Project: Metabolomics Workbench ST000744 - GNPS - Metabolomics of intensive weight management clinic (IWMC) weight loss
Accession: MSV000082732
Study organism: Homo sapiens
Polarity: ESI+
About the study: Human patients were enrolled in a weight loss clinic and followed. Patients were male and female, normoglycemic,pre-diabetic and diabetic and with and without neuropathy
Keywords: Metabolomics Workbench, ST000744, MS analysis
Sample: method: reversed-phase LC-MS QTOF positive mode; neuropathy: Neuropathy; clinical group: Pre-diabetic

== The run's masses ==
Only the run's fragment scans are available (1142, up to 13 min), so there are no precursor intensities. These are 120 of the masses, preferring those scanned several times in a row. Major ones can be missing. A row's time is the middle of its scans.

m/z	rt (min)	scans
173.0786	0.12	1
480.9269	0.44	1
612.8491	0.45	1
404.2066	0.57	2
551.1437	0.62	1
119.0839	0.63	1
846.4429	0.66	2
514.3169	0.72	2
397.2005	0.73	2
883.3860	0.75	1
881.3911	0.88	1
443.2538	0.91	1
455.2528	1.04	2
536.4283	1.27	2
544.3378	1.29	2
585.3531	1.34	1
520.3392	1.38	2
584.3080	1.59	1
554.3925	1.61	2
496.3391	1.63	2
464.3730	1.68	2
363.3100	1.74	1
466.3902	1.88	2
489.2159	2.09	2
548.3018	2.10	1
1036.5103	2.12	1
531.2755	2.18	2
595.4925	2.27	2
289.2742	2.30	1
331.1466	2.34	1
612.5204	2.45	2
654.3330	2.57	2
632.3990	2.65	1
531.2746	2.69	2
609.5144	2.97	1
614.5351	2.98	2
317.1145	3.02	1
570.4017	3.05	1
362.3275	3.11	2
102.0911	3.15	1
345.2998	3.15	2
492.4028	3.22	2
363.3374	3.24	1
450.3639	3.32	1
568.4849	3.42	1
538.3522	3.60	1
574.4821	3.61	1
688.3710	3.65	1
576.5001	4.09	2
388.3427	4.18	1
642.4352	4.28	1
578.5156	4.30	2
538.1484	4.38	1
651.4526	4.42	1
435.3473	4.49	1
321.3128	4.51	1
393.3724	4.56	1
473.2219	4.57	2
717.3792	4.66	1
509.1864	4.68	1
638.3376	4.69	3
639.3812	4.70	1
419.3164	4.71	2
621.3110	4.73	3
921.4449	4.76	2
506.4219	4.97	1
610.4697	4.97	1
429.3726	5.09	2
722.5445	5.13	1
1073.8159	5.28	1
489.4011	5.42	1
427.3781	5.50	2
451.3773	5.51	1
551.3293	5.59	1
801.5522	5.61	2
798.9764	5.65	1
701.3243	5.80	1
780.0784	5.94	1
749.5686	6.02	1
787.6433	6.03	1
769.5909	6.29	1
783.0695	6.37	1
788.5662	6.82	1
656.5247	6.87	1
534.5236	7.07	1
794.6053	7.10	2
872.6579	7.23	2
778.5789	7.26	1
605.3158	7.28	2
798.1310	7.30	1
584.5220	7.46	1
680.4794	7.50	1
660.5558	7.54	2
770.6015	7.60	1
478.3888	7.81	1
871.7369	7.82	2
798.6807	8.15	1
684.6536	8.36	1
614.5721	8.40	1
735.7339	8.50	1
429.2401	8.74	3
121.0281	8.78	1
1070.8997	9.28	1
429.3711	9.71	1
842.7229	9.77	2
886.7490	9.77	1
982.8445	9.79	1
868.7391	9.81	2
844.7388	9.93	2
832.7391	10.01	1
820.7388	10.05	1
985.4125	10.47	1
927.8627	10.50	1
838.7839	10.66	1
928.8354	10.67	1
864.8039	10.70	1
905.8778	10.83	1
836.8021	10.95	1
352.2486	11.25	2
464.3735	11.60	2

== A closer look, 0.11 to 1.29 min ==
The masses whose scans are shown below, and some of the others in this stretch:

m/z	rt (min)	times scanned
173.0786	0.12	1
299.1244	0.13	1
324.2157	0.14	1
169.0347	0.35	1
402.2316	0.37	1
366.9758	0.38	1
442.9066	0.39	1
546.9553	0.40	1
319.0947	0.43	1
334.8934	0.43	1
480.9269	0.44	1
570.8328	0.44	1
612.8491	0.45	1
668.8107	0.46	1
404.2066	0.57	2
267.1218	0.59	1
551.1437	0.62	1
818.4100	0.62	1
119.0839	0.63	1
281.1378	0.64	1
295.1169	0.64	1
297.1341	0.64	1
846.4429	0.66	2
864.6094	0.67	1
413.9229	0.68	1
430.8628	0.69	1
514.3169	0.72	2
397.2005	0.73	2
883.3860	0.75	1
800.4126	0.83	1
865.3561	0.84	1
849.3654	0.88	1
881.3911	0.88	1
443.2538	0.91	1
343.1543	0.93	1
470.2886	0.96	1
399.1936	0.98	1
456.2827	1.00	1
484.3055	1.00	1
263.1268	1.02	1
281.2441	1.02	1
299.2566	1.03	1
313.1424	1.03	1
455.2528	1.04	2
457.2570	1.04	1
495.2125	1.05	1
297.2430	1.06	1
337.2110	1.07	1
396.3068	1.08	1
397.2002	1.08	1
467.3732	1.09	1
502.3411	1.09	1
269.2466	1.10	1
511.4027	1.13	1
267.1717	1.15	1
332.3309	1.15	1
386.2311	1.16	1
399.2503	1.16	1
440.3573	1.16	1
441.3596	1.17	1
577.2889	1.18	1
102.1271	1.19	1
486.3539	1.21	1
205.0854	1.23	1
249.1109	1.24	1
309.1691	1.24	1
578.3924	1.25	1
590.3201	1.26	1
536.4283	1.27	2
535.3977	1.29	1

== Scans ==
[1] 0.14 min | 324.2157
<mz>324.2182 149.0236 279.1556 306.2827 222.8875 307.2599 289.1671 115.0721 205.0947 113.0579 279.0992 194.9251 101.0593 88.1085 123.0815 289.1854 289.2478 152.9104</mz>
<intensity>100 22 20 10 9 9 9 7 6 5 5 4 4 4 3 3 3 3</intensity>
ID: Ion formula probably C18H30NO4+. The call may need more than this one scan.

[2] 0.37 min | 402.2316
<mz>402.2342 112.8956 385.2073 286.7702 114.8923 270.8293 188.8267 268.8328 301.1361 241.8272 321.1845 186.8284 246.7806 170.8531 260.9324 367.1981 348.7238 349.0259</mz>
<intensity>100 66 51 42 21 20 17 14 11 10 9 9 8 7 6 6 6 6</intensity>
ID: Formula: undetermined. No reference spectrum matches.

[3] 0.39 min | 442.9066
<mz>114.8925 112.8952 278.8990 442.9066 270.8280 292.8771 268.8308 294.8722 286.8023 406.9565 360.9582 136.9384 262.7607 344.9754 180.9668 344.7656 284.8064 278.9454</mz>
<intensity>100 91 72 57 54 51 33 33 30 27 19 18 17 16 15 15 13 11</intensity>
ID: Reads as inorganic or metal-containing ion. (p = 0.80)

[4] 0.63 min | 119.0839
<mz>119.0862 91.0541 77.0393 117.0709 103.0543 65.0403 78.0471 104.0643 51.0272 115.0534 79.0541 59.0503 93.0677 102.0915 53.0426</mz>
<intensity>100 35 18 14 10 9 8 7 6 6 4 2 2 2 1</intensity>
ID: Fragments with one fitting formula: 103.0543 C8H7+, 91.0541 C7H7+, 79.0541 C6H7+. Possible markers: 91.0541 (benzyl or tropylium). Formula: undetermined. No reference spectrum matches.

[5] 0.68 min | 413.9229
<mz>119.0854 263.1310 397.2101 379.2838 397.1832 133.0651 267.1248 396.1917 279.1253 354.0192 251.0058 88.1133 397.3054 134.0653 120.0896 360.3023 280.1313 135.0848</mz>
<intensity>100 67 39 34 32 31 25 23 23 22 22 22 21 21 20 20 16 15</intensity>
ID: Fragments with one fitting formula: 119.0854 C9H11+. Formula: undetermined. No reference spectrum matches.

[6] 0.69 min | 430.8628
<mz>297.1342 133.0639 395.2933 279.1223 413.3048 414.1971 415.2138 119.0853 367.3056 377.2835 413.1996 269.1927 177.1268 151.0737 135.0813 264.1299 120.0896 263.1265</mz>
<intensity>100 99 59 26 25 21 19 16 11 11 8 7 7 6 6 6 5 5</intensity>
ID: Fragments with one fitting formula: 135.0813 C9H11O+, 119.0853 C9H11+. Formula: undetermined. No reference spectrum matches.

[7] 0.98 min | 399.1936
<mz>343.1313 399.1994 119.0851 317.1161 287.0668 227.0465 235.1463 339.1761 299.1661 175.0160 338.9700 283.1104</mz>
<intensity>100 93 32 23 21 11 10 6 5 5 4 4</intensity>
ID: Precursor loses C4H8 to 343.1313. Fragments with one fitting formula: 119.0851 C9H11+. Formula: undetermined. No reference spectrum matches.

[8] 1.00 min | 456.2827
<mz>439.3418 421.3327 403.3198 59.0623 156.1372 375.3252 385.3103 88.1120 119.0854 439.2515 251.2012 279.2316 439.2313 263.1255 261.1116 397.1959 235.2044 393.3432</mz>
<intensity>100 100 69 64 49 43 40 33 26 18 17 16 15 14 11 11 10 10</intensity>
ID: Fragments with one fitting formula: 119.0854 C9H11+, 88.1120 C5H14N+. Formula: undetermined. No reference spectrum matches.

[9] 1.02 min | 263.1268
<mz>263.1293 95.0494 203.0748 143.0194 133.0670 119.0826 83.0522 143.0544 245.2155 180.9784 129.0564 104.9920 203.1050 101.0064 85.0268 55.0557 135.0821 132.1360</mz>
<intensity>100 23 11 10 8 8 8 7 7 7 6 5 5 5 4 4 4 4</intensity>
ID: Precursor loses C2H4O2 to 203.1050. Ion formula probably C15H19O4+.

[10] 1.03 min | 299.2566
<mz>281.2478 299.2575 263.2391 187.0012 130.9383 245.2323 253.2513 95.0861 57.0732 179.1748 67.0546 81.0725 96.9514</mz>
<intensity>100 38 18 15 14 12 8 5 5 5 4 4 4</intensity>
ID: Ion formula probably C18H35O3+. This scan alone may not settle the call. (p = 0.70).
Candidates for C18H34O3 [M+H]+, with the chance of each: 10-Oxooctadecanoic acid, CCCCCCCCC(=O)CCCCCCCCC(=O)O (0.08); 12-Oxooctadecanoic acid, CCCCCCC(=O)CCCCCCCCCCC(=O)O (0.04); not listed (0.88)

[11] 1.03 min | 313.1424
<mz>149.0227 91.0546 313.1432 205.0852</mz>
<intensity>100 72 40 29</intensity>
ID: Peaks explained: 205.0852 C12H13O3+, 149.0227 C8H5O3+, 91.0546 C7H7+. [M+H]+ of C19H20O4; probably Benzyl butyl phthalate, CCCCOC(=O)c1ccccc1C(=O)OCc1ccccc1 or a near isomer. (p = 0.81). Likely class: Benzene and substituted derivatives.
Candidates for C19H20O4 [M+H]+, with the chance of each: Benzyl butyl phthalate, CCCCOC(=O)c1ccccc1C(=O)OCc1ccccc1 (0.45); not listed (0.55)

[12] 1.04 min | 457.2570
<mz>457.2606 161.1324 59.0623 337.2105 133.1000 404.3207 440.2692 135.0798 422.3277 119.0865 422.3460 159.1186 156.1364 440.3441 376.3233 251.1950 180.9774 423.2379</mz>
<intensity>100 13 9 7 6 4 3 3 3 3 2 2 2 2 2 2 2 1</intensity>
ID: Fragments with one fitting formula: 161.1324 C12H17+, 119.0865 C9H11+. Formula: undetermined. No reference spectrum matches.

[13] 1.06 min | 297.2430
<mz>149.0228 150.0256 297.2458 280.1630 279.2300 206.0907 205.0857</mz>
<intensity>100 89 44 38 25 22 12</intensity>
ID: Ion formula probably C18H33O3+. The call may need more than this one scan.

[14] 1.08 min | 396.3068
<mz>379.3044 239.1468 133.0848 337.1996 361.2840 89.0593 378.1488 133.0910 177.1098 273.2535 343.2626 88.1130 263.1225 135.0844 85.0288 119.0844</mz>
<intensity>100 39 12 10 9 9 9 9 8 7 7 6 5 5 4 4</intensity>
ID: Fragments with one fitting formula: 89.0593 C4H9O2+, 88.1130 C5H14N+. Formula: undetermined. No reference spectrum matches.

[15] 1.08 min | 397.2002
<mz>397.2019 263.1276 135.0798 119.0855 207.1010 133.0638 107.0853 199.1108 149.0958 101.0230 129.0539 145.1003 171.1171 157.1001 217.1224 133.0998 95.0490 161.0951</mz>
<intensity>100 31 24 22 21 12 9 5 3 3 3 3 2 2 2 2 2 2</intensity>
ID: Ion formula probably C24H29O5+. (p = 0.58).
Candidates for C24H30O6 [M+H-H2O]+, with the chance of each: Dimethyldibenzylidene sorbitol, Cc1ccc(C2OC3COC(c4ccc(C)c(C)c4)OC3C(C(O)CO)O2)cc1C (0.10); Cc1cc(C)cc(C2OC3COC(c4cc(C)cc(C)c4)OC3C(C(O)CO)O2)c1 (0.03); not listed (0.87)

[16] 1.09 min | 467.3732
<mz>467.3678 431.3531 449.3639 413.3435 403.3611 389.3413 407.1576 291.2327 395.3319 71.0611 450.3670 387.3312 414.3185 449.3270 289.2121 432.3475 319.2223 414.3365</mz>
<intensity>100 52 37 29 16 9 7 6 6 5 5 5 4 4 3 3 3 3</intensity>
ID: Precursor loses H2O to 449.3639, 2 H2O to 431.3531, 3 H2O to 413.3435. Candidate ion formulas, none certain: C28H51O5+ 0.95. The first would be C28H50O5 as [M+H]+. If C28H51O5+: peaks explained: 449.3639 C28H49O4+, 431.3531 C28H47O3+, 413.3435 C28H45O2+, 395.3319 C28H43O+, 389.3413 C26H45O2+, 291.2327 C19H31O2+. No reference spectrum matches.

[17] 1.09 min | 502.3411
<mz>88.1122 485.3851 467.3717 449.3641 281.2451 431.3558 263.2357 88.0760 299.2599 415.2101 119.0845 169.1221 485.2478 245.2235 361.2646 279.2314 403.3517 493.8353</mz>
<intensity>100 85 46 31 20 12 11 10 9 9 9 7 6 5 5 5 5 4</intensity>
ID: Fragments with one fitting formula: 88.1122 C5H14N+, 88.0760 C4H10NO+. Formula: undetermined. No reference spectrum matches.

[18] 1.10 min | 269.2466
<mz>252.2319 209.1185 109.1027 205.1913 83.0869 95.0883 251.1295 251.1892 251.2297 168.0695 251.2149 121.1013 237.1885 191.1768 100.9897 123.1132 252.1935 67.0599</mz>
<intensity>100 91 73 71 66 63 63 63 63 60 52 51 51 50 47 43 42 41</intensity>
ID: Formula: undetermined. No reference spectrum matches.

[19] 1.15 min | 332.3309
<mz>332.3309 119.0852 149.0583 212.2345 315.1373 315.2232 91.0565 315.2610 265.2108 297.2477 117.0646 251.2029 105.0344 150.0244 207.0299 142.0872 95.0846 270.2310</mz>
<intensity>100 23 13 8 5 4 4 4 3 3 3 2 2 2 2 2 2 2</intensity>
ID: Ion formula probably C23H42N+.

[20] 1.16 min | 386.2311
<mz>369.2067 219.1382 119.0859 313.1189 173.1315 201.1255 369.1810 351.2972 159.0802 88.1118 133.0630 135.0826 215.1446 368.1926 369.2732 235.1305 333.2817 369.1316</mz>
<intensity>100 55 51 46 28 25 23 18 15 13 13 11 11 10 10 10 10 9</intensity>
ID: Fragments with one fitting formula: 119.0859 C9H11+, 88.1118 C5H14N+. Formula: undetermined. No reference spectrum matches.

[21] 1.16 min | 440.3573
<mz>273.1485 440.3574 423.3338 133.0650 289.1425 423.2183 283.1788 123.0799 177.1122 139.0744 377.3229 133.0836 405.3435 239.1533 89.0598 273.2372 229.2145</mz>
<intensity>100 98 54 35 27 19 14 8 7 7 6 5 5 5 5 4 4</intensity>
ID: Ion formula C22H50NO7+; adduct and structure open. This scan alone may not settle the call.

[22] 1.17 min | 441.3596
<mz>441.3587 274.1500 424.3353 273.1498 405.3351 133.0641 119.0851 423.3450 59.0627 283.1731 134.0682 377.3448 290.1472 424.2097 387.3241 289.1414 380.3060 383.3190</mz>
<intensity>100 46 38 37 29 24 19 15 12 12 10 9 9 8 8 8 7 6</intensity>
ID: Precursor loses CH2O2 + H2O to 377.3448. Fragments with one fitting formula: 119.0851 C9H11+. Formula: undetermined. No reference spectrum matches.

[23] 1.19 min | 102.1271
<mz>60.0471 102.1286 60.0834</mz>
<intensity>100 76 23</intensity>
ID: Ion formula probably C6H16N+.

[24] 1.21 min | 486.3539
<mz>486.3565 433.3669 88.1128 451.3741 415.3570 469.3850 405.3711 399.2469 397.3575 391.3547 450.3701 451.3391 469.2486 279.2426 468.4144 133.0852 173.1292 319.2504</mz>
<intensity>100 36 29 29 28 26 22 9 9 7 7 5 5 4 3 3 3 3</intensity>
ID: Fragments with one fitting formula: 88.1128 C5H14N+. Formula: undetermined. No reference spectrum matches.

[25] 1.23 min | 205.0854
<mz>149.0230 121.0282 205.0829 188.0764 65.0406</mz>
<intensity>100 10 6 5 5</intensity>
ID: Precursor loses C4H8 to 149.0230. Fragments: 149.0230 C8H5O3+, 121.0282 C7H5O2+. [M+H-H2O]+ of C12H14O4; probably Monobutyl phthalate, CCCCOC(=O)c1ccccc1C(=O)O or a near isomer. (p = 0.80). Likely class: Benzene and substituted derivatives.
Candidates for C12H14O4 [M+H-H2O]+, with the chance of each: Monobutyl phthalate, CCCCOC(=O)c1ccccc1C(=O)O (0.38); not listed (0.62)

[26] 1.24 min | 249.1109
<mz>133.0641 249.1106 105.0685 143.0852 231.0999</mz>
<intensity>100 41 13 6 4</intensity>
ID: Ion formula C14H17O4+; adduct and structure open. (p = 1.00)

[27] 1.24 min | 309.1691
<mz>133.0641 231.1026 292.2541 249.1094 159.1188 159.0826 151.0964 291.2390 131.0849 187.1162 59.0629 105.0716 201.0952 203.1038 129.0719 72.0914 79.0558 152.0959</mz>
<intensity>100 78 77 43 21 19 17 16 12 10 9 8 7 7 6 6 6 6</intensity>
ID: Ion formula probably C17H25O5+. This scan alone may not settle the call. (p = 0.73)

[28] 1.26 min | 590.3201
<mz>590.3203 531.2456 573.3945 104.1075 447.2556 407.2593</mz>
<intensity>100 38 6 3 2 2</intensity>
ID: Precursor loses C3H9N to 531.2456. Likely the lipid LPC 22:6 (C30H50NO7P, [M+Na]+). (p = 0.74)

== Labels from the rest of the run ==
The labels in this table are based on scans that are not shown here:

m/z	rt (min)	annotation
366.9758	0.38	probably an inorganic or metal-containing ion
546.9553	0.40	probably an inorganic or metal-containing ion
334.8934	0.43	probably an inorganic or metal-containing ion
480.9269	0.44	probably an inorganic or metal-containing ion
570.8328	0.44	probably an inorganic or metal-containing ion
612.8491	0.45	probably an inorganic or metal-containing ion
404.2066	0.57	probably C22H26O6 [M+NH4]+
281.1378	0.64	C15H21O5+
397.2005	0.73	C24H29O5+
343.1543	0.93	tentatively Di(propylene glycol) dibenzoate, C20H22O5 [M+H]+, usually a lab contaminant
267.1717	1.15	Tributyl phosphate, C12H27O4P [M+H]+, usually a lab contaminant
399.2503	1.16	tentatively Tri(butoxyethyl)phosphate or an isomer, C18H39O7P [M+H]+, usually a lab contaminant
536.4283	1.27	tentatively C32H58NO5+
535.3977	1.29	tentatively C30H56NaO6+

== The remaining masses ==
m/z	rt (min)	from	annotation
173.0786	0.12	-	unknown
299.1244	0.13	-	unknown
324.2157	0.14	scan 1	tentatively C18H30NO4+
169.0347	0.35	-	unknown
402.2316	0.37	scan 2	unknown
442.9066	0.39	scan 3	probably an inorganic or metal-containing ion
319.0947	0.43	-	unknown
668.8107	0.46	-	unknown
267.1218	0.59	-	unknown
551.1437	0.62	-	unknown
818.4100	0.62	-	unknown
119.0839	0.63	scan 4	unknown
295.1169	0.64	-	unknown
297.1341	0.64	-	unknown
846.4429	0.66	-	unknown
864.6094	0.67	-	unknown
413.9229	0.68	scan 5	unknown
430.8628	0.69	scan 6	unknown
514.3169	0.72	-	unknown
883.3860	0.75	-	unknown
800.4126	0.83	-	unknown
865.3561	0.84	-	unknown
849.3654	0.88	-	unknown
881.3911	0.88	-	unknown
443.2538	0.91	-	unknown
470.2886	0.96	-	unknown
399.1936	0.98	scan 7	unknown
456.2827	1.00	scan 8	unknown
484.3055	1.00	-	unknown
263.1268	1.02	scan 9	tentatively C15H19O4+
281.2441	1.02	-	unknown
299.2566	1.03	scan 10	tentatively C18H35O3+
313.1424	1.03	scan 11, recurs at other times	likely Benzyl butyl phthalate or an isomer, C19H20O4 [M+H]+, usually a lab contaminant (perhaps background, or a peak's tail)
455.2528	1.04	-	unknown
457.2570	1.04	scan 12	unknown
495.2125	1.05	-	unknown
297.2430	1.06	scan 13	tentatively C18H33O3+
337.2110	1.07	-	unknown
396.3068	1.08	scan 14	unknown
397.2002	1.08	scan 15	tentatively C24H29O5+
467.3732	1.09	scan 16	unknown
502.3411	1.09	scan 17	unknown
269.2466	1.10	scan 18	unknown
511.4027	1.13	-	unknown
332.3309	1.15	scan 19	tentatively C23H42N+
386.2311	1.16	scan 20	unknown
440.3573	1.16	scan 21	probably C22H50NO7+
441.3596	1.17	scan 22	unknown
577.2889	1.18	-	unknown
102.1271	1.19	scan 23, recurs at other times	tentatively C6H16N+ (perhaps background, or a peak's tail)
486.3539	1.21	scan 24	unknown
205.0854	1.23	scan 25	likely Monobutyl phthalate or an isomer, C12H14O4 [M+H-H2O]+, usually a lab contaminant
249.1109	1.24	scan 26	C14H17O4+
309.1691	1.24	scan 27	tentatively C17H25O5+
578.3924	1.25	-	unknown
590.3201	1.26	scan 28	likely LPC 22:6, C30H50NO7P [M+Na]+